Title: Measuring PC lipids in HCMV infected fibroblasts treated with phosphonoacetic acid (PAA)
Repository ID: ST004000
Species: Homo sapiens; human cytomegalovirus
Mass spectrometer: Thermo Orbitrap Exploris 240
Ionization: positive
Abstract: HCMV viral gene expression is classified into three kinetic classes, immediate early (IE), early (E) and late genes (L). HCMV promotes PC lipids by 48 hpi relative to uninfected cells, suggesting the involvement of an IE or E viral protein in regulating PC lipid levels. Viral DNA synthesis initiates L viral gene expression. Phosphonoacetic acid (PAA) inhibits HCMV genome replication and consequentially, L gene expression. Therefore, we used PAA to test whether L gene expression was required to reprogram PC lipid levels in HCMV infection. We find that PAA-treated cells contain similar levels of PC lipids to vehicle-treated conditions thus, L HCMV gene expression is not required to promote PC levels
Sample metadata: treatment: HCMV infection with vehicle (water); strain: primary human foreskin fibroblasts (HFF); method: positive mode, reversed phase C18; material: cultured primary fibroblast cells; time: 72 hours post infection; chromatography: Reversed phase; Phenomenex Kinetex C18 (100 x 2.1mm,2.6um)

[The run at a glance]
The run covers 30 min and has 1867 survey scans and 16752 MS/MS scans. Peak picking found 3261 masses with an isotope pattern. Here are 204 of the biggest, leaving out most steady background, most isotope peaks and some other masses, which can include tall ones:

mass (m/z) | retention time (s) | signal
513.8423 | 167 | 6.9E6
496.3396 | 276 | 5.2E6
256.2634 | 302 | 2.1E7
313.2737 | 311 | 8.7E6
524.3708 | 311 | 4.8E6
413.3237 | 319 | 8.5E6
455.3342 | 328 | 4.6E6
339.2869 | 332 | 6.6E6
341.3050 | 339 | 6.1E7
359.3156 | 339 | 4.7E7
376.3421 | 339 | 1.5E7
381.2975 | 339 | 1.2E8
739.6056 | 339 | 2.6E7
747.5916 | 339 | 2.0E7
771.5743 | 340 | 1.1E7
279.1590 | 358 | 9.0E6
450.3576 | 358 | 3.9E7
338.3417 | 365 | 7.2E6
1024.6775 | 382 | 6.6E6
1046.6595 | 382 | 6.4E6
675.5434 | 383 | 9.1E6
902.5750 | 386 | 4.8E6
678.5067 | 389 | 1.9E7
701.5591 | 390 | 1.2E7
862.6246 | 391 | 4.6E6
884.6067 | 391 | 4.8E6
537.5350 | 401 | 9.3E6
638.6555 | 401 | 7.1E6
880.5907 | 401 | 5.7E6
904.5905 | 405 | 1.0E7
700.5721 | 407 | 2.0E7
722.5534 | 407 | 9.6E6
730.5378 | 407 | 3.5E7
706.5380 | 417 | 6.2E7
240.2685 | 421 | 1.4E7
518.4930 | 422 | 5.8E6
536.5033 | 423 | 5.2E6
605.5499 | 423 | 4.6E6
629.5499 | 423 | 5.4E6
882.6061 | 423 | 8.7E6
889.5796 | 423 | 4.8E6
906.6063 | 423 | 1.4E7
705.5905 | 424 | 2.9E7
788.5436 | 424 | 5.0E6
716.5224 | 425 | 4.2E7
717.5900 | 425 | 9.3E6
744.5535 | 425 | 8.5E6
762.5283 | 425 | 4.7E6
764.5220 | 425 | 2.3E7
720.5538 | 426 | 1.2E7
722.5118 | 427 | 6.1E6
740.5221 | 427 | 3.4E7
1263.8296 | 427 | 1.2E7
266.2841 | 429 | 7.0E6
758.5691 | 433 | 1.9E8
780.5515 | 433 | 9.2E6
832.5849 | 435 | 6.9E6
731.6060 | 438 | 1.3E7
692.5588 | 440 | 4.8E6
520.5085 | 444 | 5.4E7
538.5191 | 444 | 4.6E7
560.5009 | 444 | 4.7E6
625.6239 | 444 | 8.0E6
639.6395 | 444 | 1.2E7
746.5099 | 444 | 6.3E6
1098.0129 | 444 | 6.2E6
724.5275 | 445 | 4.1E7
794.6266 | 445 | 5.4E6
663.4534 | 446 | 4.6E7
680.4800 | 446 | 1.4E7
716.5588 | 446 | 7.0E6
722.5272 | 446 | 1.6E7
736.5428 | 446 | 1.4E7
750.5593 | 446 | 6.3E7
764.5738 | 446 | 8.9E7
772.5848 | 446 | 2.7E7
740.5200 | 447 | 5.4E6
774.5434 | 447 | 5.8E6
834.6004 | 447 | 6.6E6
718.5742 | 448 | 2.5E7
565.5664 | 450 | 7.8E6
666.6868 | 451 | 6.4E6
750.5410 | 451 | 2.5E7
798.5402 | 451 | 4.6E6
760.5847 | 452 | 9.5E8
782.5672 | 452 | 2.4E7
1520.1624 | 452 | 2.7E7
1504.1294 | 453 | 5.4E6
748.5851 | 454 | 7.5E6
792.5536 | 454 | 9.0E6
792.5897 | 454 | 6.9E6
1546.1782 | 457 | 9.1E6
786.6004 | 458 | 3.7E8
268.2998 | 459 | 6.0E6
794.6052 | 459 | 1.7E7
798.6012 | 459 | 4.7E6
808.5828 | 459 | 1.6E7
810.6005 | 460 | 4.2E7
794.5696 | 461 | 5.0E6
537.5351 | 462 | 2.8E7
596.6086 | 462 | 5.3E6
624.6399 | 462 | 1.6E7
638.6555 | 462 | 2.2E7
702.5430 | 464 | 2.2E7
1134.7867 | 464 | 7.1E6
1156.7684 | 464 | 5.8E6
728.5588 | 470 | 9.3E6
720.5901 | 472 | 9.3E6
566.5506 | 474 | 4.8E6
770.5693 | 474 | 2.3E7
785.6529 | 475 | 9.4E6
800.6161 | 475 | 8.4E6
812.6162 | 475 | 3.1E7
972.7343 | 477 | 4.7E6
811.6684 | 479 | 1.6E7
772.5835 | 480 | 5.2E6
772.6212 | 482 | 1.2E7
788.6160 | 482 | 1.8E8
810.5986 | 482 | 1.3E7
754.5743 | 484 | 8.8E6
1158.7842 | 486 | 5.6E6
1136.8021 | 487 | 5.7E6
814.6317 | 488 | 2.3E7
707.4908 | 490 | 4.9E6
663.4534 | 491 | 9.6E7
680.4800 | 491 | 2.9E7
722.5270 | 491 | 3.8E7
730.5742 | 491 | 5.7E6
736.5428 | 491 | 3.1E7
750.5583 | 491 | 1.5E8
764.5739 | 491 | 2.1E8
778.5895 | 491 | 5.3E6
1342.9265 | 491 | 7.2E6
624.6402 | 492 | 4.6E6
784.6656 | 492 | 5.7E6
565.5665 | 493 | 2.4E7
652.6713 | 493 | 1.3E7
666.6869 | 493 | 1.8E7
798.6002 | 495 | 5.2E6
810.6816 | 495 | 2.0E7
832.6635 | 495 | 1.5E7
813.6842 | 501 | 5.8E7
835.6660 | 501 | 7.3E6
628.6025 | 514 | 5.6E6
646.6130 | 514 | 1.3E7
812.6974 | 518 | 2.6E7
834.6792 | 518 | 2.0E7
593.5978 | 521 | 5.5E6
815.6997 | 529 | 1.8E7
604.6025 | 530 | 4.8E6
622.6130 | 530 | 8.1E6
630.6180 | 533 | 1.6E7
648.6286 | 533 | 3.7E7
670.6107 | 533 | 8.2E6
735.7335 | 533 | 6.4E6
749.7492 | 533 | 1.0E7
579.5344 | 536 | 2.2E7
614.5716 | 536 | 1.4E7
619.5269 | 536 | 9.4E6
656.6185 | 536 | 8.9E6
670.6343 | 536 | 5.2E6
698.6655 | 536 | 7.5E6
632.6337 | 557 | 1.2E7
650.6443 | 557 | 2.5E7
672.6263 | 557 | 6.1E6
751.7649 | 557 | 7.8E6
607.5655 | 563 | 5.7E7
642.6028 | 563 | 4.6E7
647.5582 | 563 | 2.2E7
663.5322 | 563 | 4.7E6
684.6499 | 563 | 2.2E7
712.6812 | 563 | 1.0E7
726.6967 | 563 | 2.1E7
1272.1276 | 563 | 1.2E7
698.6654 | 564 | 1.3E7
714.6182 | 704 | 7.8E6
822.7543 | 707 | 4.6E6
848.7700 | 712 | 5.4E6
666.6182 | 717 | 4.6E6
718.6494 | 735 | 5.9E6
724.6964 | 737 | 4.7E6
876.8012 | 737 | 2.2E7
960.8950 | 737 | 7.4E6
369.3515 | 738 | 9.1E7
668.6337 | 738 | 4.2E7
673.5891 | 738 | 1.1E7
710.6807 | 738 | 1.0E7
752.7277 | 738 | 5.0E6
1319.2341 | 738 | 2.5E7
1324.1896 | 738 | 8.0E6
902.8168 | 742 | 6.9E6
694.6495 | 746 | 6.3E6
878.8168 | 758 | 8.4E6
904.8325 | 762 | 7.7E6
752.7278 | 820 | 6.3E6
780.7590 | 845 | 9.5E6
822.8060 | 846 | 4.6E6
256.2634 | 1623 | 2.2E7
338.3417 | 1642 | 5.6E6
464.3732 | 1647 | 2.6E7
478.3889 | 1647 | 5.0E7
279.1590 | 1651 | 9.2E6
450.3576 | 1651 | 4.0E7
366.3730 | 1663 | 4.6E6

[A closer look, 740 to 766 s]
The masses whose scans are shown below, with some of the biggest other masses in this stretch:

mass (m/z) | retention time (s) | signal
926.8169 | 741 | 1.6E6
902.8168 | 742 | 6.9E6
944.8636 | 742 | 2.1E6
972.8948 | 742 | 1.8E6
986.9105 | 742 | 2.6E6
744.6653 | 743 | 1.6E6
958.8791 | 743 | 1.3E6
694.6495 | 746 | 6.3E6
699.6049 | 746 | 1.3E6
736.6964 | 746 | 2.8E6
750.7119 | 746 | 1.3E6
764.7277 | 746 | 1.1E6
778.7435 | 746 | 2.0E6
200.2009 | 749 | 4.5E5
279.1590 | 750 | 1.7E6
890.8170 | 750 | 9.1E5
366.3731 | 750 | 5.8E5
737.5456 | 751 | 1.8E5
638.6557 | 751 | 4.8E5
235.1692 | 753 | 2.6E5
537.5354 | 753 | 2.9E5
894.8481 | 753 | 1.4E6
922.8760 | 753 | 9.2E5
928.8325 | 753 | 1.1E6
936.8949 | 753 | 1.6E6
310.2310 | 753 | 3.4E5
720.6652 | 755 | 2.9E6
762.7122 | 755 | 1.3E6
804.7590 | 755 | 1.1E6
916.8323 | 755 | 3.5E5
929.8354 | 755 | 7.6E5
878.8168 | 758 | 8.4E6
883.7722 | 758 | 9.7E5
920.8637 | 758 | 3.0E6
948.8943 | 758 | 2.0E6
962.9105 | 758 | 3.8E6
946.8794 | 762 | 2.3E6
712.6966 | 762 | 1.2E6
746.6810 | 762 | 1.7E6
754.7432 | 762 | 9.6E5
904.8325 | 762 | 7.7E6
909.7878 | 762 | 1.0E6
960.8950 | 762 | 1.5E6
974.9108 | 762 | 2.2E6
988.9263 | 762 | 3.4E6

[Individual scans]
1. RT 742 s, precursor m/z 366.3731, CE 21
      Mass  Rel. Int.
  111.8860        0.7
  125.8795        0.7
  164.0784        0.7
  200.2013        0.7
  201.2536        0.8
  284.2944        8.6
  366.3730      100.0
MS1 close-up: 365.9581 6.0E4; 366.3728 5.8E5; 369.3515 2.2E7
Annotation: Tentative composition C24H48NO+. Confidence 0.82.
Peaks:
366.3730 = C24H48NO+ (precursor)
284.2944 = C18H38NO+
200.2013 = C12H26NO+

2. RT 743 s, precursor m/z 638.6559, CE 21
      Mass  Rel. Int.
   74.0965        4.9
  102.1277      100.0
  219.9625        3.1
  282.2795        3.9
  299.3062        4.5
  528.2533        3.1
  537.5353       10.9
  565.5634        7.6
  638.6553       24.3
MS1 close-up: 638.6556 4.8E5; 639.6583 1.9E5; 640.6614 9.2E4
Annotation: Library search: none. Ranked ion formulas (unconfirmed): C40H84N3O2+ 0.44.

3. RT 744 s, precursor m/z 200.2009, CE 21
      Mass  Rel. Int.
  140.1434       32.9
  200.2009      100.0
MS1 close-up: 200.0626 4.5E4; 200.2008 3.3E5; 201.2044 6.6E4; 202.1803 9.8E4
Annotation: Ion C12H26NO+, likely [M+H]+ of C12H25NO; structure open. Confidence 0.76.
Peaks:
200.2009 = C12H26NO+ (precursor)
140.1434 = C9H18N+

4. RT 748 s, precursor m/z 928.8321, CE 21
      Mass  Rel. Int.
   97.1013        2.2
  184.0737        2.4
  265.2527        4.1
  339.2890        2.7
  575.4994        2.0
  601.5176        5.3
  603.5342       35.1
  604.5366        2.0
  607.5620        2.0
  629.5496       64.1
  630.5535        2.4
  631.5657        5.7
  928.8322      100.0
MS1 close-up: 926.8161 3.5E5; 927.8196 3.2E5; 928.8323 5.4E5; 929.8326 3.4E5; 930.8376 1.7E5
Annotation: Level 3: TG 56:4 | C59H106O6 | [M+NH4]+.
Peaks:
928.8322 = C59H110NO6+ (precursor)
631.5657 = C41H75O4+
629.5496 = C41H73O4+
603.5342 = C39H71O4+
601.5176 = C39H69O4+
339.2890 = C21H39O3+
265.2527 = C18H33O+

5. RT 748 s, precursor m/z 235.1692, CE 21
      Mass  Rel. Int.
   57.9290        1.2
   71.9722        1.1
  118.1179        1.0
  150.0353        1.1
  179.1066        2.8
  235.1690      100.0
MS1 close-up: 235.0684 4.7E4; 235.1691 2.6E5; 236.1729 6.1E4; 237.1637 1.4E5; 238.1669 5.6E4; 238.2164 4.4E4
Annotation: Tentative composition C15H23O2+.

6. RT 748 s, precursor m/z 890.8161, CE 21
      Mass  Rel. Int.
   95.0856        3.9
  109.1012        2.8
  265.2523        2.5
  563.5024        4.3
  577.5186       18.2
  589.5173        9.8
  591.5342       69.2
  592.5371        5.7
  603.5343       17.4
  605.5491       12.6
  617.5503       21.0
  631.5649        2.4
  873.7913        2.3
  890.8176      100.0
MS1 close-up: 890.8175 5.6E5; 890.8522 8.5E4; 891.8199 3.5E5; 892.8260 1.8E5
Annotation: Lipid: TG 53:2 (C56H104O6, [M+NH4]+).
Peaks:
890.8176 = C56H108NO6+ (precursor)
617.5503 = C40H73O4+
605.5491 = C39H73O4+
603.5343 = C39H71O4+
591.5342 = C38H71O4+
589.5173 = C38H69O4+
577.5186 = C37H69O4+
563.5024 = C36H67O4+
109.1012 = C8H13+
95.0856 = C7H11+

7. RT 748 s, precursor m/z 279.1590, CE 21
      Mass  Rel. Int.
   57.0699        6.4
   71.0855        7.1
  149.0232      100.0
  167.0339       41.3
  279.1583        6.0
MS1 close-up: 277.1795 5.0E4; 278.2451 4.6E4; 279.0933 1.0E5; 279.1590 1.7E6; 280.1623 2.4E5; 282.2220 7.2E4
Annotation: [M+H]+ of C16H22O4; best candidate, uncertain: MEHP, CCCCC(CC)COC(=O)c1ccccc1C(=O)O. Confidence 0.67.
Candidates for C16H22O4 [M+H]+, with the chance of each:
MEHP, CCCCC(CC)COC(=O)c1ccccc1C(=O)O 0.67
Octyl hydrogen phthalate, CCCCCCCCOC(=O)c1ccccc1C(=O)O 0.04
none of these 0.29
Peaks:
279.1583 = C16H23O4+ (precursor)
167.0339 = C8H7O4+
149.0232 = C8H5O3+
71.0855 = C5H11+
57.0699 = C4H9+

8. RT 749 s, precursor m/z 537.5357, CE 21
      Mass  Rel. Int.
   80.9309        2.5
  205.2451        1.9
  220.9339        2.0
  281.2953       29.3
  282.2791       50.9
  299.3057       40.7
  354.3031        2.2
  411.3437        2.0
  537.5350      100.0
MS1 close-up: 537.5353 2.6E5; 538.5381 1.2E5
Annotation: Likely N-[2-(hexadecanoylamino)ethyl]hexadecanamide, CCCCCCCCCCCCCCCC(=O)NCCNC(=O)CCCCCCCCCCCCCCC or a close isomer (C34H68N2O2, [M+H]+). Confidence 0.72.
Peaks:
537.5350 = C34H69N2O2+ (precursor)
299.3057 = C18H39N2O+
282.2791 = C18H36NO+
281.2953 = C18H37N2+

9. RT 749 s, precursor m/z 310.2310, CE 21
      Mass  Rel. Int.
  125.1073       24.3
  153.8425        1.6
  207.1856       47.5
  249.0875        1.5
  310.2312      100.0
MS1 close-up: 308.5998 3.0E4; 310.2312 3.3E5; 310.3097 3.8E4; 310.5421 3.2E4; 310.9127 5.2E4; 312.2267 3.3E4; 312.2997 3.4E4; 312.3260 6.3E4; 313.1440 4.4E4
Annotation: Tentative composition C17H32N3S+. Confidence 0.71.
Candidates for C17H31N3S [M+H]+, with the chance of each:
N,N'-dicyclohexylthiomorpholine-4-carboximidamide, C1CCC(N=C(NC2CCCCC2)N2CCSCC2)CC1 0.14
none of these 0.86
Peaks:
310.2312 = C17H32N3S+ (precursor)
207.1856 = C13H23N2+
125.1073 = C7H13N2+

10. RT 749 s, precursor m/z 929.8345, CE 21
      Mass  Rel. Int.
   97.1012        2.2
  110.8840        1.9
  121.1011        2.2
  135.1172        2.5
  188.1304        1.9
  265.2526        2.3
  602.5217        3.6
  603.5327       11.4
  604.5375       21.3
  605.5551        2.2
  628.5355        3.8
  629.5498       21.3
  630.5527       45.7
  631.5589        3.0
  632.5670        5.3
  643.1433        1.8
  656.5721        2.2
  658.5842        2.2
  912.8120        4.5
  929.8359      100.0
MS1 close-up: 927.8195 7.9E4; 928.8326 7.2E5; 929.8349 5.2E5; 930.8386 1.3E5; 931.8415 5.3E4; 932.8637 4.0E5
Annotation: The ion is C59H110NO6+. The selected precursor is its M+1 isotope peak.

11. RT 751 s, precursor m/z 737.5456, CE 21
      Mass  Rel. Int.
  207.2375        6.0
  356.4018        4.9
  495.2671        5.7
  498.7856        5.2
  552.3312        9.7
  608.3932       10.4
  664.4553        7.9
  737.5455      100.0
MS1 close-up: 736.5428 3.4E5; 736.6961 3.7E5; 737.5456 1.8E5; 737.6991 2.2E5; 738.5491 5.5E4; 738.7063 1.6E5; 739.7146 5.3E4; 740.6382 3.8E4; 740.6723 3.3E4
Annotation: Tentative composition C51H71NNaO+. The selected precursor is its M+1 isotope peak. The spectrum may be mixed.

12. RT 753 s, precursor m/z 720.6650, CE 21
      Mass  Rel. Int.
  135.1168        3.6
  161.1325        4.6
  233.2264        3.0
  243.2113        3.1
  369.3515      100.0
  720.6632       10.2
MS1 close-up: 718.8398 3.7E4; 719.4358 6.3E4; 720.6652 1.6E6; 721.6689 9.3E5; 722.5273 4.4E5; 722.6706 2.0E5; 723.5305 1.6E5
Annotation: cholesteryl ester; CE 22:3; C49H82O2; [M+NH4]+.
Peaks:
720.6632 = C49H86NO2+ (precursor)
369.3515 = C27H45+
161.1325 = C12H17+

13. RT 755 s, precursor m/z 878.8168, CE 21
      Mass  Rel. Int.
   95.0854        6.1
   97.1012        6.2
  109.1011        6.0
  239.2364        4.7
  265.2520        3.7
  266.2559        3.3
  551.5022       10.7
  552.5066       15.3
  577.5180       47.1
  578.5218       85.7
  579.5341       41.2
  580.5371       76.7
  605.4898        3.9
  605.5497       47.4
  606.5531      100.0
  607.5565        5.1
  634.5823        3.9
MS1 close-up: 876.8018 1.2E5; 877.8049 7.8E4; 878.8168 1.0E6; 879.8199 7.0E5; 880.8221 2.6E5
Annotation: Level 3: TG 52:1 | C55H104O6 | [M+NH4]+. Sum composition; the individual chains are not resolved.
Peaks:
605.5497 = C39H73O4+
579.5341 = C37H71O4+
577.5180 = C37H69O4+
551.5022 = C35H67O4+
239.2364 = C16H31O+
109.1011 = C8H13+
97.1012 = C7H13+
95.0854 = C7H11+

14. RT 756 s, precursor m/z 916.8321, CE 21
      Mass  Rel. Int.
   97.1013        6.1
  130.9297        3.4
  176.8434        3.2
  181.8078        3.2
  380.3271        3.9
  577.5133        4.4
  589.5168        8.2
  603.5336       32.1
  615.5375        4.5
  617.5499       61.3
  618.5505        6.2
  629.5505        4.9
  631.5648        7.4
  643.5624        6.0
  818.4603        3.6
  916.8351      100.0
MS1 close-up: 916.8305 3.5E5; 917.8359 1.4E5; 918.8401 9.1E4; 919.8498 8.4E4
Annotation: Tentative composition C58H110NO6+.
Peaks:
916.8351 = C58H110NO6+ (precursor)
631.5648 = C41H75O4+
629.5505 = C41H73O4+
617.5499 = C40H73O4+
603.5336 = C39H71O4+
97.1013 = C7H13+

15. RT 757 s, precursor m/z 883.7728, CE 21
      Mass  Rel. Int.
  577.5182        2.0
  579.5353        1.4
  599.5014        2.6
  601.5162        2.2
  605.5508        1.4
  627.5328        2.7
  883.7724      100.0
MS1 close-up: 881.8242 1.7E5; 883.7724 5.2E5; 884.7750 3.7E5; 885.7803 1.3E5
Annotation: Appears at about the same time as scan 13, and together they fit one molecule, C55H104O6, as [M+NH4]+ there and [M+Na]+ here. That would make the ion C55H104NaO6+.
Peaks:
883.7724 = C55H104NaO6+ (precursor)
627.5328 = C39H72NaO4+
605.5508 = C39H73O4+
601.5162 = C37H70NaO4+
599.5014 = C37H68NaO4+
579.5353 = C37H71O4+

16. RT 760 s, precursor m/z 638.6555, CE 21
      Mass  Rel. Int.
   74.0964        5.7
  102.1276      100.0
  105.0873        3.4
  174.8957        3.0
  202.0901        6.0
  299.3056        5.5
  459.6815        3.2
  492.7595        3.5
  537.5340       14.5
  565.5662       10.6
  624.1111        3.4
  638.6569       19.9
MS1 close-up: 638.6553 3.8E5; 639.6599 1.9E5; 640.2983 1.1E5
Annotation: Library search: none. Ranked ion formulas (unconfirmed): C40H84N3O2+ 0.48.

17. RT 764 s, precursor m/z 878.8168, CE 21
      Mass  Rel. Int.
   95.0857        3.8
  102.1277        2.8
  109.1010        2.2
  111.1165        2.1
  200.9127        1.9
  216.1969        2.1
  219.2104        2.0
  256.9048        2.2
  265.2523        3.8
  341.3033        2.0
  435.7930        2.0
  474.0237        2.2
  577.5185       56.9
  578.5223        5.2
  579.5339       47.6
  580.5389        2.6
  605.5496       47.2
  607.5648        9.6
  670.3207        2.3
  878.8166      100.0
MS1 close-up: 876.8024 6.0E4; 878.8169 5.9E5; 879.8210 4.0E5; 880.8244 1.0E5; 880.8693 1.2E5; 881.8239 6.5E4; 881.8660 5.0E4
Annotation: [M+NH4]+ of TG 52:1, C55H104O6 (rule-based lipid annotation). Only the total of carbons and double bonds is known.
Peaks:
878.8166 = C55H108NO6+ (precursor)
607.5648 = C39H75O4+
605.5496 = C39H73O4+
579.5339 = C37H71O4+
577.5185 = C37H69O4+
265.2523 = C18H33O+
102.1277 = C6H16N+
95.0857 = C7H11+

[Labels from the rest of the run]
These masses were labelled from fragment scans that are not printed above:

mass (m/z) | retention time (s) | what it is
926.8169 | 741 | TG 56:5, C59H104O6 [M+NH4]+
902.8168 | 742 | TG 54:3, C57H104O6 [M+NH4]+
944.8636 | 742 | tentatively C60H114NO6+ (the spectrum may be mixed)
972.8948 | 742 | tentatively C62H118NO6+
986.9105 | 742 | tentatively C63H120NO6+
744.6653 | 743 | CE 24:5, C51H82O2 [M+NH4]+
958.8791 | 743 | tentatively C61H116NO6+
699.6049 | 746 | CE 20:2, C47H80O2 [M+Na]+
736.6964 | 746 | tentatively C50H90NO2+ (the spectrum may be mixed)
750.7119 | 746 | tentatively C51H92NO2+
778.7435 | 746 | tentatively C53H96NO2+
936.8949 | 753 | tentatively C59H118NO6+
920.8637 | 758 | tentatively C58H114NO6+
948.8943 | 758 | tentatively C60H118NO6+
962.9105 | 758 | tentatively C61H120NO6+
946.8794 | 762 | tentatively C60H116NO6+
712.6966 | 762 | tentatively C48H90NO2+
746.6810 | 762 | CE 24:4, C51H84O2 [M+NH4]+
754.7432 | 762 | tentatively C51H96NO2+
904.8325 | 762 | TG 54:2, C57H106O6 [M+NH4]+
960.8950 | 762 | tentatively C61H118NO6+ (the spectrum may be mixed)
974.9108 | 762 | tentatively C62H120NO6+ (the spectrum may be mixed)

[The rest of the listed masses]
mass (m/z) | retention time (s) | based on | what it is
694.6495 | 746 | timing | probably [M+NH4]+ of the molecule that gives 699.6049 (CE 20:2)
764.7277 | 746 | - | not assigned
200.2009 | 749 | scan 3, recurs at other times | probably C12H25NO [M+H]+ (perhaps background, or a peak's tail)
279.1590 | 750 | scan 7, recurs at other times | tentatively MEHP, C16H22O4 [M+H]+, usually a lab contaminant (perhaps background, or a peak's tail)
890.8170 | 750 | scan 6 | TG 53:2, C56H104O6 [M+NH4]+
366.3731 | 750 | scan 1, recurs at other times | tentatively C24H48NO+ (perhaps background, or a peak's tail)
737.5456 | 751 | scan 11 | perhaps an isotope peak of C51H71NNaO+
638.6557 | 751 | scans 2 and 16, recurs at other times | not assigned (perhaps background, or a peak's tail)
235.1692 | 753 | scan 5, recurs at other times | tentatively C15H23O2+ (perhaps background, or a peak's tail)
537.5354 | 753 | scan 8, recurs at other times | likely N-[2-(hexadecanoylamino)ethyl]hexadecanamide or an isomer, C34H68N2O2 [M+H]+, usually a lab contaminant (perhaps background, or a peak's tail)
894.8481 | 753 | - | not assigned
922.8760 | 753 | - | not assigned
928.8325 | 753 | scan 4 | TG 56:4, C59H106O6 [M+NH4]+
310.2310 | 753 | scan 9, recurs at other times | tentatively C17H32N3S+ (perhaps background, or a peak's tail)
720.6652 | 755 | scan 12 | CE 22:3, C49H82O2 [M+NH4]+
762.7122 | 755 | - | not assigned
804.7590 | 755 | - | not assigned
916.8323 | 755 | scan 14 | tentatively C58H110NO6+
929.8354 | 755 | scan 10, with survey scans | probably an isotope peak of 928.8325
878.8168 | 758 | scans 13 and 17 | TG 52:1, C55H104O6 [M+NH4]+
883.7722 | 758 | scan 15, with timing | probably [M+Na]+ of the molecule that gives 878.8168 (TG 52:1)
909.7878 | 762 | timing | probably [M+Na]+ of the molecule that gives 904.8325 (TG 54:2)
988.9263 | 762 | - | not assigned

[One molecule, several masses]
- At 746 s, 2 masses probably come from one molecule, CE 20:2 (C47H80O2): 699.6049 [M+Na]+ and 694.6495 [M+NH4]+.
- At 758 s, 2 masses probably come from one molecule, TG 52:1 (C55H104O6): 878.8168 [M+NH4]+ and 883.7722 [M+Na]+.
- At 762 s, 2 masses probably come from one molecule, TG 54:2 (C57H106O6): 904.8325 [M+NH4]+ and 909.7878 [M+Na]+.